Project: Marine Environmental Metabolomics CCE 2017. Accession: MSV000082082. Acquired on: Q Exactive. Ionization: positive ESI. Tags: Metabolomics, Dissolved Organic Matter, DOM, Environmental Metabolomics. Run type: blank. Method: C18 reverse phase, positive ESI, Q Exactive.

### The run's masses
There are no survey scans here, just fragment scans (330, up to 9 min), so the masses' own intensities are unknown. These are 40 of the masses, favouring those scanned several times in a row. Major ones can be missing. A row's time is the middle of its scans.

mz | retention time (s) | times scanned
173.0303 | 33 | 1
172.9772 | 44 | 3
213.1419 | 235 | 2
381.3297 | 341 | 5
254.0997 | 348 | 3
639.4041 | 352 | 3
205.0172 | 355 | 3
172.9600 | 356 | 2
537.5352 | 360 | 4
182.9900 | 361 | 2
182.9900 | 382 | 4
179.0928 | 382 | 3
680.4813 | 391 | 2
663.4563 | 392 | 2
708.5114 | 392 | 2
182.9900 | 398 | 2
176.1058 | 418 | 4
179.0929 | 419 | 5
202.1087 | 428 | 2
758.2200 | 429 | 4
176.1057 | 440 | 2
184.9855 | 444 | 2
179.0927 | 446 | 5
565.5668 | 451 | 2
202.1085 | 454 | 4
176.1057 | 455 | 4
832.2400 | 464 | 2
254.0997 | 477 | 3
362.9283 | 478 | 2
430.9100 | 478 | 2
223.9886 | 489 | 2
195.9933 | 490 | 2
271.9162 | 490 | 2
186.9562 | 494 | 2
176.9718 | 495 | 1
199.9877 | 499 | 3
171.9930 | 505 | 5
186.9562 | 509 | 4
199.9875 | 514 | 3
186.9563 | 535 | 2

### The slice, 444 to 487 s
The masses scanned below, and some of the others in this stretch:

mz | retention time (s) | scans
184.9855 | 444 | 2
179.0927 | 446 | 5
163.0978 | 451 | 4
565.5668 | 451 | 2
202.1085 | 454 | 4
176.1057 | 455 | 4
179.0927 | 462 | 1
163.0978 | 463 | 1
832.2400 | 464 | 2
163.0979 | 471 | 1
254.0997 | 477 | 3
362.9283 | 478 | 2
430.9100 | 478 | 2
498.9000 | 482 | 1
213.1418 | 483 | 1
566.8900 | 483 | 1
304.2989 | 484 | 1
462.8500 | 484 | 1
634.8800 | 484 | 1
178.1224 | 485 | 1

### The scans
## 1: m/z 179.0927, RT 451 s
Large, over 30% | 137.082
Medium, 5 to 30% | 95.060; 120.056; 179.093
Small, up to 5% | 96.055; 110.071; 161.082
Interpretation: Composition C8H11N4O+; not identified further. Estimated probability 1.00.
Annotated peaks: 95.060 C5H7N2+ loss of C3H4N2O; 120.056 C6H6N3+ loss of C2H5NO; 137.082 C6H9N4+ loss of C2H2O; 179.093 precursor

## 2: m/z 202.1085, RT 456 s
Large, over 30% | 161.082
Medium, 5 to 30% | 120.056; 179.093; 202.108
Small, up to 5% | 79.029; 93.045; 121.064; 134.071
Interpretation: Composition C10H12N5+; not identified further. Estimated probability 1.00.
Annotated peaks: 79.029 C4H3N2+; 93.045 C5H5N2+; 120.056 C6H6N3+ loss of C4H6N2; 161.082 C8H9N4+ loss of C2H3N; 202.108 precursor

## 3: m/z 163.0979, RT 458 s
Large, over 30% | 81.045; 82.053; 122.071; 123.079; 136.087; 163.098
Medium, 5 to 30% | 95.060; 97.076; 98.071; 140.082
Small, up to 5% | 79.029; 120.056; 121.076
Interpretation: Composition C8H11N4+; not identified further. Estimated probability 1.00.
Annotated peaks: 81.045 C4H5N2+ loss of C4H6N2; 95.060 C5H7N2+ loss of C3H4N2; 97.076 C5H9N2+ loss of C3H2N2; 98.071 C4H8N3+ loss of C4H3N; 122.071 C6H8N3+ loss of C2H3N; 123.079 C6H9N3+•; 136.087 C7H10N3+ loss of HCN; 163.098 precursor

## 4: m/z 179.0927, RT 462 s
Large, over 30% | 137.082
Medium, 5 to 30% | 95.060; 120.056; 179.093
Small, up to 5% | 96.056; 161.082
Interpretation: Composition C8H11N4O+; not identified further. Estimated probability 1.00.
Annotated peaks: 95.060 C5H7N2+ loss of C3H4N2O; 96.056 C4H6N3+ loss of C4H5NO; 120.056 C6H6N3+ loss of C2H5NO; 137.082 C6H9N4+ loss of C2H2O; 179.093 precursor

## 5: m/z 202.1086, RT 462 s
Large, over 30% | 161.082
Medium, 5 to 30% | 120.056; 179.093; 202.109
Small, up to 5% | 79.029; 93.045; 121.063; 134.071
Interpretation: Composition C10H12N5+; not identified further. Estimated probability 1.00.
Annotated peaks: 93.045 C5H5N2+; 120.056 C6H6N3+ loss of C4H6N2; 161.082 C8H9N4+ loss of C2H3N; 202.109 precursor

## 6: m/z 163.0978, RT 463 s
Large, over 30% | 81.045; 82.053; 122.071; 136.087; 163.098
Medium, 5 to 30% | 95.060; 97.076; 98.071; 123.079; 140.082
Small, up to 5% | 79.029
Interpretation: Composition C8H11N4+; not identified further. Estimated probability 1.00.
Annotated peaks: 81.045 C4H5N2+ loss of C4H6N2; 95.060 C5H7N2+ loss of C3H4N2; 97.076 C5H9N2+ loss of C3H2N2; 98.071 C4H8N3+ loss of C4H3N; 122.071 C6H8N3+ loss of C2H3N; 123.079 C6H9N3+•; 136.087 C7H10N3+ loss of HCN; 163.098 precursor

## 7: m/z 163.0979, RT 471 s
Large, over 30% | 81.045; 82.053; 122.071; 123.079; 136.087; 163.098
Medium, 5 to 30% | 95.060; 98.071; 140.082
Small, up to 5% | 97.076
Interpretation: Composition C8H11N4+; not identified further. Estimated probability 1.00.
Annotated peaks: 81.045 C4H5N2+ loss of C4H6N2; 95.060 C5H7N2+ loss of C3H4N2; 97.076 C5H9N2+ loss of C3H2N2; 98.071 C4H8N3+ loss of C4H3N; 122.071 C6H8N3+ loss of C2H3N; 123.079 C6H9N3+•; 136.087 C7H10N3+ loss of HCN; 163.098 precursor

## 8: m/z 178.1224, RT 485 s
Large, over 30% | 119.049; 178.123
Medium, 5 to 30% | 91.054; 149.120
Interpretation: Ion C11H16NO+, likely [M+H]+ of C11H15NO; structure open. Estimated probability 0.95.
Annotated peaks: 91.054 C7H7+ loss of C4H9NO; 119.049 C8H7O+ loss of C3H9N; 149.120 C10H15N+•; 178.123 precursor

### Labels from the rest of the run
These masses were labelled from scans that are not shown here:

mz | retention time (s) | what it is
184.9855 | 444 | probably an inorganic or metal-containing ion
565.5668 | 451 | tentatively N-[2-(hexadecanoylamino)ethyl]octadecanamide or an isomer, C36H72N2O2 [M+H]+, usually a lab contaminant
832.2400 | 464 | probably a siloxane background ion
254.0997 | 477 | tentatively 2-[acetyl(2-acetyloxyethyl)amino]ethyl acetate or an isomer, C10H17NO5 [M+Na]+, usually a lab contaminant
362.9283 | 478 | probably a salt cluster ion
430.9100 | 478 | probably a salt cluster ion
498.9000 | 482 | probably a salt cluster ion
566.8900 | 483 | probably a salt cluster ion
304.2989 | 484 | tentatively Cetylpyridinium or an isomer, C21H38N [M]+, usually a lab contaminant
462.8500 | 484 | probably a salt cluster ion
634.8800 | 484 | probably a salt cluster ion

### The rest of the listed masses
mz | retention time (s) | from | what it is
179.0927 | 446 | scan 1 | C8H11N4O+
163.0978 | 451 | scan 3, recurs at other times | C8H11N4+ (perhaps background, or a peak's tail)
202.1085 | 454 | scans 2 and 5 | C10H12N5+
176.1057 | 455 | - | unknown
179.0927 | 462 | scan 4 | C8H11N4O+
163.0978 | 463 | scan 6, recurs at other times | C8H11N4+ (perhaps background, or a peak's tail)
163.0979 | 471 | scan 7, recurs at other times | C8H11N4+ (perhaps background, or a peak's tail)
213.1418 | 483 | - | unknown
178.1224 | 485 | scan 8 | probably C11H15NO [M+H]+